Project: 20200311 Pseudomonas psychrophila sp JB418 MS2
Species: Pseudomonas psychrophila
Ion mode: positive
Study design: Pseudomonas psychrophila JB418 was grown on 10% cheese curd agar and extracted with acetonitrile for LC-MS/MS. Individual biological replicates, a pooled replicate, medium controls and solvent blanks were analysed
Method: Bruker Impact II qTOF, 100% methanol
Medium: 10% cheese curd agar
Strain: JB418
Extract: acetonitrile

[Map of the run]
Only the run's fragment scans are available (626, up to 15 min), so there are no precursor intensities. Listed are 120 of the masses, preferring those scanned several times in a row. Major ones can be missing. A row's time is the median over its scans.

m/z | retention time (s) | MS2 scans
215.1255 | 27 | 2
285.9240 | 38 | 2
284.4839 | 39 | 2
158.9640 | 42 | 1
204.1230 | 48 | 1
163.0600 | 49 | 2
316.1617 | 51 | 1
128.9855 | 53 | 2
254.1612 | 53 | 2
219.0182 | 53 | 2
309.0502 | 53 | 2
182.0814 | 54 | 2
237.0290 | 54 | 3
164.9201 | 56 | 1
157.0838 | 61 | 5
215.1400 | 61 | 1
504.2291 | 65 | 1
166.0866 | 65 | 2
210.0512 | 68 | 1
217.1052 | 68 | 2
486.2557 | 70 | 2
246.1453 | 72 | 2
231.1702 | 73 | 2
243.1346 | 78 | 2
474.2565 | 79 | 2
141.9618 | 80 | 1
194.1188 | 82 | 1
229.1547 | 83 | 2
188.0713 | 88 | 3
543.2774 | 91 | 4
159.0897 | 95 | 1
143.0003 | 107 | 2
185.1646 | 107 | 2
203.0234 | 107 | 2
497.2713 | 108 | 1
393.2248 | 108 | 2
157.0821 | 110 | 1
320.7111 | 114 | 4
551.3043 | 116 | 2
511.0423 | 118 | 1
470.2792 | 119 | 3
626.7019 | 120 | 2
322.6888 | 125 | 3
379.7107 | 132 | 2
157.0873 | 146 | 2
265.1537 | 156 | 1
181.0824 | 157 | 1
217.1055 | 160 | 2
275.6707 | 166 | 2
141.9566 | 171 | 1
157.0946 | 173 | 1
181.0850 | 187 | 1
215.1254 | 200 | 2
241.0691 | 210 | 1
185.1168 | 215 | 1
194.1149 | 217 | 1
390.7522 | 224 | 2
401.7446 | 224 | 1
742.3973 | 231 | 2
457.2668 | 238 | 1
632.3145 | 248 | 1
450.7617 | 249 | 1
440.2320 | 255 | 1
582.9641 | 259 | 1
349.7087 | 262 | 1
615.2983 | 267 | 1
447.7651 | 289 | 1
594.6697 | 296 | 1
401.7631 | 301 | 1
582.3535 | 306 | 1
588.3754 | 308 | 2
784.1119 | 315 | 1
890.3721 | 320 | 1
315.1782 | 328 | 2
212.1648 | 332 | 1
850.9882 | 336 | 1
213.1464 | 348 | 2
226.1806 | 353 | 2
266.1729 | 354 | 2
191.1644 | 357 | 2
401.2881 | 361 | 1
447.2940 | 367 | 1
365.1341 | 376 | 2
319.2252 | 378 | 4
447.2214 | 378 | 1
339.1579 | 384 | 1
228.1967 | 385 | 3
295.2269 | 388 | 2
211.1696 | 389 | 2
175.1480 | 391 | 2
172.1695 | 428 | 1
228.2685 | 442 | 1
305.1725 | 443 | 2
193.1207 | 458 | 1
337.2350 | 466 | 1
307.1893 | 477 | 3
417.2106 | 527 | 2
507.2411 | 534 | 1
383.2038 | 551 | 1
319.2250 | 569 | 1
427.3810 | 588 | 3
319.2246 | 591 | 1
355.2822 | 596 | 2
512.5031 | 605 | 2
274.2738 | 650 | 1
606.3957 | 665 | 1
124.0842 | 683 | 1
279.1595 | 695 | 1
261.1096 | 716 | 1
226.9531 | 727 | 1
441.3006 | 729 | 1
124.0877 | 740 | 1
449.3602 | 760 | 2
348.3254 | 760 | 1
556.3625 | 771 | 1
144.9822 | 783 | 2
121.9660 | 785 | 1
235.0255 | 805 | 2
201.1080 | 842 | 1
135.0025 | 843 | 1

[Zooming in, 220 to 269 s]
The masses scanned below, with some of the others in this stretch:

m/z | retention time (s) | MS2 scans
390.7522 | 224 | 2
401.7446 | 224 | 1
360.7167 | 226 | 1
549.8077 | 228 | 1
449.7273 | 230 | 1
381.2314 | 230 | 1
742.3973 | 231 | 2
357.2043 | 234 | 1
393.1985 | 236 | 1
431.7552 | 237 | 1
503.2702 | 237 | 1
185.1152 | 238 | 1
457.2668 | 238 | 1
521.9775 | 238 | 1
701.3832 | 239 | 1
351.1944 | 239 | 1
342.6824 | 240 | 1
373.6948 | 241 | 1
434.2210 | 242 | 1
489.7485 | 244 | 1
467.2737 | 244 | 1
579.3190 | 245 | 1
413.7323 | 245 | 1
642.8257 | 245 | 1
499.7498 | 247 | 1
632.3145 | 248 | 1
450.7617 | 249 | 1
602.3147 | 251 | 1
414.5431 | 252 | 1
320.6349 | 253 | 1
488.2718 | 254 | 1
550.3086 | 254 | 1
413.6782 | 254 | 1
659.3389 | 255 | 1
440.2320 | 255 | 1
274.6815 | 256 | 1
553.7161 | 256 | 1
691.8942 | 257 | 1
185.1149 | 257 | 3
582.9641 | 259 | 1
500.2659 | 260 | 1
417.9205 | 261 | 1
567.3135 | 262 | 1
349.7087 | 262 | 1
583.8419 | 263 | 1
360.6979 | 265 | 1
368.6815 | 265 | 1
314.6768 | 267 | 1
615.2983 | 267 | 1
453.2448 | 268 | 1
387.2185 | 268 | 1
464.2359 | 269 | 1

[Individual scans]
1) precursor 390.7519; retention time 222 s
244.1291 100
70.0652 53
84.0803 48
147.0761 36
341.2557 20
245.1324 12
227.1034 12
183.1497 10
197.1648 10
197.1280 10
By mass alone: 147.0761 C5H11N2O3+, 84.0803 C5H10N+, 70.0652 C4H8N+.

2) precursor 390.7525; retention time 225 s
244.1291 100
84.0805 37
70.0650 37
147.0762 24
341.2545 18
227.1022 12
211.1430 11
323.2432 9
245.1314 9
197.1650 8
By mass alone: 147.0762 C5H11N2O3+, 84.0805 C5H10N+, 70.0650 C4H8N+.

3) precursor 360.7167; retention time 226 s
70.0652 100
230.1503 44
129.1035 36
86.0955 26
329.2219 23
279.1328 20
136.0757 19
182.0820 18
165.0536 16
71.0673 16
By mass alone: 86.0955 C5H12N+, 70.0652 C4H8N+.

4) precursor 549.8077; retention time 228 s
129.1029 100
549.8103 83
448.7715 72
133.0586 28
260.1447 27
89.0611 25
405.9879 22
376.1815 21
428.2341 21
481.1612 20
By mass alone: 129.1029 C6H13N2O+.

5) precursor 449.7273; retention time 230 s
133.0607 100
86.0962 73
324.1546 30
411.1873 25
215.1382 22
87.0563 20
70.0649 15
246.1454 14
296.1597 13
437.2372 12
By mass alone: 87.0563 C3H7N2O+, 86.0962 C5H12N+, 70.0649 C4H8N+.

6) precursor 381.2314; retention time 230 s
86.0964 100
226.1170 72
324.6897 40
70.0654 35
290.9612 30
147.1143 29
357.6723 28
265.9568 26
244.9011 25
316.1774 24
By mass alone: 86.0964 C5H12N+, 70.0654 C4H8N+.

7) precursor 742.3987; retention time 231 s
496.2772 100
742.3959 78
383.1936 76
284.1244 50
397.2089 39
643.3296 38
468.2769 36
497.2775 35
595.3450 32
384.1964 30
[M+H]+ of C33H55N7O12; a weak lead is CCC(C)C(NC(=O)C(CCC(=O)O)NC(=O)CNC(=O)C1CCCN1C(=O)C(N)C(C)C)C(=O)NC(C(=O)NC(CCC(=O)O)C(=O)O)C(C)C or something close to it.

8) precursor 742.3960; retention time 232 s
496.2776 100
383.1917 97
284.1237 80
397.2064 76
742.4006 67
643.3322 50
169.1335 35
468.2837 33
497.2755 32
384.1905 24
[M+H]+ of C33H55N7O12; a weak lead is CCC(C)C(NC(=O)C(CCC(=O)O)NC(=O)CNC(=O)C1CCCN1C(=O)C(N)C(C)C)C(=O)NC(C(=O)NC(CCC(=O)O)C(=O)O)C(C)C or something close to it.

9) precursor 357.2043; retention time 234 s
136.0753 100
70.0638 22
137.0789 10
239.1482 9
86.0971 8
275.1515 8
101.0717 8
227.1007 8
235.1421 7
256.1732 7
By mass alone: 101.0717 C4H9N2O+, 86.0971 C5H12N+.

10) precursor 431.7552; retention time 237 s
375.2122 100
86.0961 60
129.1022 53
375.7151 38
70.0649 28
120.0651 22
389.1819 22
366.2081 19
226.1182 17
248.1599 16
By mass alone: 120.0651 C4H10NO3+, 86.0961 C5H12N+, 70.0649 C4H8N+.

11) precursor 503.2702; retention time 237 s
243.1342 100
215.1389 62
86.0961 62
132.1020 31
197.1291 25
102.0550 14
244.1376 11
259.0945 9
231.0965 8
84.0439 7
Fragment formulas: 243.1342 C11H19N2O4+, 215.1389 C10H19N2O3+, 197.1291 C10H17N2O2+, 132.1020 C6H14NO2+, 102.0550 C4H8NO2+, 86.0961 C5H12N+. [M+H]+ of C22H38N4O9; a weak lead is CC(C)CC(N)C(=O)NC(CCC(=O)O)C(=O)NC(CCC(=O)O)C(=O)NC(CC(C)C)C(=O)O or something close to it. Likely class: Polypeptides.
Chance of each structure for C22H38N4O9 [M+H]+:
34% CC(C)CC(N)C(=O)NC(CCC(=O)O)C(=O)NC(CCC(=O)O)C(=O)NC(CC(C)C)C(=O)O
66% other

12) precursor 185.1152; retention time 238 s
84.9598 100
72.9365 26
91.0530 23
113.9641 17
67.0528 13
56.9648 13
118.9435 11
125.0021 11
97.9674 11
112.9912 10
No annotation.

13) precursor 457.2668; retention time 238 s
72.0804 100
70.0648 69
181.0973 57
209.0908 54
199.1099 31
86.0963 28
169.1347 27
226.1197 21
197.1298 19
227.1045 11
Peaks explained: 209.0908 C10H13N2O3+, 181.0973 C9H13N2O2+, 72.0804 C4H10N+, 70.0648 C4H8N+. C21H37N4O7+; most likely C21H36N4O7 as [M+H]+. No structure assigned. Likely class: Polypeptides.
Chance of each structure for C21H36N4O7 [M+H]+:
13% CC(C)CC(NC(=O)C(NC(=O)C1CCCN1C(=O)C(N)CCC(=O)O)C(C)C)C(=O)O (in silico)
6% CCC(C)C(NC(=O)C(NC(=O)C1CCCN1C(=O)C(N)CCC(=O)O)C(C)C)C(=O)O (in silico)
81% other

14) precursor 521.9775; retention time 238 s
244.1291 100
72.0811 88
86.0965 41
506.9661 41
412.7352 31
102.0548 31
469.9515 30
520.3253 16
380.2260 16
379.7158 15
By mass alone: 102.0548 C4H8NO2+, 86.0965 C5H12N+, 72.0811 C4H10N+.

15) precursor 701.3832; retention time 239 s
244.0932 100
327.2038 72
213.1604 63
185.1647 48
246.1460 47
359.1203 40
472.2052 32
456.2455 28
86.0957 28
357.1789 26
Assigned product ions: 213.1604 C11H21N2O2+, 185.1647 C10H21N2O+. C30H53N8O11+; most likely C30H52N8O11 as [M+H]+. No structure assigned. Likely class: Carboxylic acids and derivatives.

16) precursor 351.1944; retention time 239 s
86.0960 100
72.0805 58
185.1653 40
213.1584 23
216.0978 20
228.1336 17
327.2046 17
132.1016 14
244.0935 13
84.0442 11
By mass alone: 86.0960 C5H12N+, 84.0442 C4H6NO+, 72.0805 C4H10N+.

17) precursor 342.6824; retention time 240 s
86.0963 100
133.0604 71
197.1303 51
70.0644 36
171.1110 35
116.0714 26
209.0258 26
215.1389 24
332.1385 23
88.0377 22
By mass alone: 116.0714 C5H10NO2+, 86.0963 C5H12N+, 70.0644 C4H8N+.

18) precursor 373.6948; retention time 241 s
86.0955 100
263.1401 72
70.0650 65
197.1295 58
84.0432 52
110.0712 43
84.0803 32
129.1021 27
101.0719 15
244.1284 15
By mass alone: 101.0719 C4H9N2O+, 86.0955 C5H12N+, 84.0803 C5H10N+, 70.0650 C4H8N+.

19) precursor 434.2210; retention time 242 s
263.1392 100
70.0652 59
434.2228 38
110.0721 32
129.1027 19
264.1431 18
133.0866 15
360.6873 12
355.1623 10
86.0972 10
By mass alone: 133.0866 C6H13O3+, 129.1027 C6H13N2O+, 86.0972 C5H12N+, 70.0652 C4H8N+.

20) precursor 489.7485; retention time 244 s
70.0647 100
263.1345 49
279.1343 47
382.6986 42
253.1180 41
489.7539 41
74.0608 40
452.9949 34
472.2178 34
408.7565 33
By mass alone: 74.0608 C3H8NO+, 70.0647 C4H8N+.

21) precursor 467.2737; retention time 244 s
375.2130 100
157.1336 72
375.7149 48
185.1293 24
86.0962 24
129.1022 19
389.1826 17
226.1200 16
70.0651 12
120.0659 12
By mass alone: 120.0659 C4H10NO3+, 86.0962 C5H12N+, 70.0651 C4H8N+.

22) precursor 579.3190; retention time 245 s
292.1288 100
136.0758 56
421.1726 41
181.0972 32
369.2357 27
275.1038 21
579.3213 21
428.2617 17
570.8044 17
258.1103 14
No confident match or formula.

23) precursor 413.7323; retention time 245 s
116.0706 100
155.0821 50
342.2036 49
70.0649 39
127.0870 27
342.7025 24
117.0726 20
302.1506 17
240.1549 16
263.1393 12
By mass alone: 127.0870 C6H11N2O+, 116.0706 C5H10NO2+, 70.0649 C4H8N+.

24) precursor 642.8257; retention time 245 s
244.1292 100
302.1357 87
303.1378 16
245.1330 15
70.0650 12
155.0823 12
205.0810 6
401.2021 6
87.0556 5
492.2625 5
By mass alone: 87.0556 C3H7N2O+, 70.0650 C4H8N+.

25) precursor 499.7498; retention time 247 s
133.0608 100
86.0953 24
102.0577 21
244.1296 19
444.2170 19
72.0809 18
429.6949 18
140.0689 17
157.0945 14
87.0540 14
By mass alone: 86.0953 C5H12N+, 72.0809 C4H10N+.

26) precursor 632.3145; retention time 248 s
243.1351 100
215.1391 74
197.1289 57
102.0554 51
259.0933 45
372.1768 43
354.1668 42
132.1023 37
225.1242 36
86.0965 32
C27H46N5O12+; most likely C27H45N5O12 as [M+H]+. No structure assigned. Likely class: Carboxylic acids and derivatives.

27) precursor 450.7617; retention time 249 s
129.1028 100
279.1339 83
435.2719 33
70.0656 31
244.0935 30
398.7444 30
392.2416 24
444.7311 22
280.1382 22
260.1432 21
By mass alone: 129.1028 C6H13N2O+, 70.0656 C4H8N+.

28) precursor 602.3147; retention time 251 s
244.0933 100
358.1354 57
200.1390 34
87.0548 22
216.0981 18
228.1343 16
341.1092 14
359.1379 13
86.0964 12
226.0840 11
[M+H]+ of C25H43N7O10; a weak lead is CC(C)CC(NC(=O)C(CC(C)C)NC(=O)C(CC(N)=O)NC(=O)C(CCC(=O)O)NC(=O)C(N)CC(N)=O)C(=O)O or something close to it.
Chance of each structure for C25H43N7O10 [M+H]+:
18% CC(C)CC(NC(=O)C(CC(C)C)NC(=O)C(CC(N)=O)NC(=O)C(CCC(=O)O)NC(=O)C(N)CC(N)=O)C(=O)O
3% CCC(C)C(NC(=O)C(CC(N)=O)NC(=O)C(CCC(=O)O)NC(=O)C(N)CC(N)=O)C(=O)NC(CC(C)C)C(=O)O (in silico)
79% other

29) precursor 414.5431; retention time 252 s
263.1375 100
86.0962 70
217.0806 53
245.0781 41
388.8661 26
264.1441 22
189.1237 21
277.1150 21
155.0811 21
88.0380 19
By mass alone: 86.0962 C5H12N+.

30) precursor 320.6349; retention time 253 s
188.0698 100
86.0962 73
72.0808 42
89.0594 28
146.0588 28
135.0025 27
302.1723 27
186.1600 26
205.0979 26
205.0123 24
By mass alone: 89.0594 C4H9O2+, 86.0962 C5H12N+, 72.0808 C4H10N+.

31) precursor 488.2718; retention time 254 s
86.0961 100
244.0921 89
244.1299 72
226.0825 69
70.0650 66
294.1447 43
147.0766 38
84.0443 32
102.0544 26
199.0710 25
Fragments: 294.1447 C14H20N3O4+, 244.1299 C10H18N3O4+, 244.0921 C9H14N3O5+, 226.0825 C9H12N3O4+, 86.0961 C5H12N+, 70.0650 C4H8N+. C21H38N5O8+; most likely C21H37N5O8 as [M+H]+. No structure assigned. Likely class: Polypeptides.

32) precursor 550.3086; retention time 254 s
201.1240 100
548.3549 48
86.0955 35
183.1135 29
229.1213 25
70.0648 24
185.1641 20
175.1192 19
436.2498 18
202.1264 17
By mass alone: 86.0955 C5H12N+, 70.0648 C4H8N+.

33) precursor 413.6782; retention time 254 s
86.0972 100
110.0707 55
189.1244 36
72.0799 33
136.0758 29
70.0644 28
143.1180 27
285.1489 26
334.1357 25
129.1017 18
By mass alone: 110.0707 C5H8N3+, 86.0972 C5H12N+, 72.0799 C4H10N+, 70.0644 C4H8N+.

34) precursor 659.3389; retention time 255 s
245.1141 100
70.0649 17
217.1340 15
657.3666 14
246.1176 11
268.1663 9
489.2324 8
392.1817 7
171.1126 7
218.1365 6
Likely CC(NC(=O)C(N)C(C)C)C(=O)N1CCCC1C(=O)NC(Cc1ccccc1)C(=O)N1CCCC1C(=O)NC(CCC(=O)O)C(=O)O or a close isomer (C32H46N6O9, [M+H]+). Likely class: Carboxylic acids and derivatives.

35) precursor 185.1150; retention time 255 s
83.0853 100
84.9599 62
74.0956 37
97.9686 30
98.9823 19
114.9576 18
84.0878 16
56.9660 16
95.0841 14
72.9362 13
By mass alone: 83.0853 C6H11+, 74.0956 C4H12N+.

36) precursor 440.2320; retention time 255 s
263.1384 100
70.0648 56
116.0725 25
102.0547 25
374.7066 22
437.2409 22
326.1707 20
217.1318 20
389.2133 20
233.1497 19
By mass alone: 102.0547 C4H8NO2+, 70.0648 C4H8N+.

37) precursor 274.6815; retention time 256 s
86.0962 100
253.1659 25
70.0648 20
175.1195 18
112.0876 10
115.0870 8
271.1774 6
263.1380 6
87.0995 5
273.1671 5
By mass alone: 70.0648 C4H8N+.

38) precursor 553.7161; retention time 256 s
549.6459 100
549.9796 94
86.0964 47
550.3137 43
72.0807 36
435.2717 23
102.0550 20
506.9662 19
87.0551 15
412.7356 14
By mass alone: 102.0550 C4H8NO2+, 87.0551 C3H7N2O+, 86.0964 C5H12N+, 72.0807 C4H10N+.

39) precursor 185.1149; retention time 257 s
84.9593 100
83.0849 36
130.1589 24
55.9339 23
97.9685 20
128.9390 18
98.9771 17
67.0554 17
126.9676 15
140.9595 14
By mass alone: 83.0849 C6H11+.

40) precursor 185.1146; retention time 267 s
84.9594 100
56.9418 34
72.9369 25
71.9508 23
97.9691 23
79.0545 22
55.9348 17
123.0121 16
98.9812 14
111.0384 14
No annotation.

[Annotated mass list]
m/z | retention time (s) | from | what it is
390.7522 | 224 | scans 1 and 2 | not assigned
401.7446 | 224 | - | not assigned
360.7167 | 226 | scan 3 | not assigned
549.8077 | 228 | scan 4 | not assigned
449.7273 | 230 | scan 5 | not assigned
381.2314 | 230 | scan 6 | not assigned
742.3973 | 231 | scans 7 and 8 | tentatively CCC(C)C(NC(=O)C(CCC(=O)O)NC(=O)CNC(=O)C1CCCN1C(=O)C(N)C(C)C)C(=O)NC(C(=O)NC(CCC(=O)O)C(=O)O)C(C)C or an isomer, C33H55N7O12 [M+H]+
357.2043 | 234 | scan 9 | not assigned
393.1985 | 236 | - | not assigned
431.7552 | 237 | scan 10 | not assigned
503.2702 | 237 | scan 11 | tentatively CC(C)CC(N)C(=O)NC(CCC(=O)O)C(=O)NC(CCC(=O)O)C(=O)NC(CC(C)C)C(=O)O or an isomer, C22H38N4O9 [M+H]+
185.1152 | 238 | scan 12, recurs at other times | not assigned (perhaps background, or a peak's tail)
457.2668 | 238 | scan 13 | probably C21H36N4O7 [M+H]+
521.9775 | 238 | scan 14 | not assigned
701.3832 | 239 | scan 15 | probably C30H52N8O11 [M+H]+
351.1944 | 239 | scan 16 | not assigned
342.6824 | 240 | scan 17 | not assigned
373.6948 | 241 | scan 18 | not assigned
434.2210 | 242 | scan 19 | not assigned
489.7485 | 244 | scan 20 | not assigned
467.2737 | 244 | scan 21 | not assigned
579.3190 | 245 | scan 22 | not assigned
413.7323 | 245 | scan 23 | not assigned
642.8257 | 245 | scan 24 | not assigned
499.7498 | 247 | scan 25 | not assigned
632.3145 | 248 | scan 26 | probably C27H45N5O12 [M+H]+
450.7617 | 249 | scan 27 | not assigned
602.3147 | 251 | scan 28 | tentatively CC(C)CC(NC(=O)C(CC(C)C)NC(=O)C(CC(N)=O)NC(=O)C(CCC(=O)O)NC(=O)C(N)CC(N)=O)C(=O)O or an isomer, C25H43N7O10 [M+H]+
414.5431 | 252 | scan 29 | not assigned
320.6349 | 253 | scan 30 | not assigned
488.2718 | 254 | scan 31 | probably C21H37N5O8 [M+H]+
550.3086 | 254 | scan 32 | not assigned
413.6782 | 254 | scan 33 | not assigned
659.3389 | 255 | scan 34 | likely CC(NC(=O)C(N)C(C)C)C(=O)N1CCCC1C(=O)NC(Cc1ccccc1)C(=O)N1CCCC1C(=O)NC(CCC(=O)O)C(=O)O or an isomer, C32H46N6O9 [M+H]+
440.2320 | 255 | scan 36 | not assigned
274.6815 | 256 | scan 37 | not assigned
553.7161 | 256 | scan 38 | not assigned
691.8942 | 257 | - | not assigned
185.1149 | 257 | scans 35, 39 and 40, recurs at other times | not assigned (perhaps background, or a peak's tail)
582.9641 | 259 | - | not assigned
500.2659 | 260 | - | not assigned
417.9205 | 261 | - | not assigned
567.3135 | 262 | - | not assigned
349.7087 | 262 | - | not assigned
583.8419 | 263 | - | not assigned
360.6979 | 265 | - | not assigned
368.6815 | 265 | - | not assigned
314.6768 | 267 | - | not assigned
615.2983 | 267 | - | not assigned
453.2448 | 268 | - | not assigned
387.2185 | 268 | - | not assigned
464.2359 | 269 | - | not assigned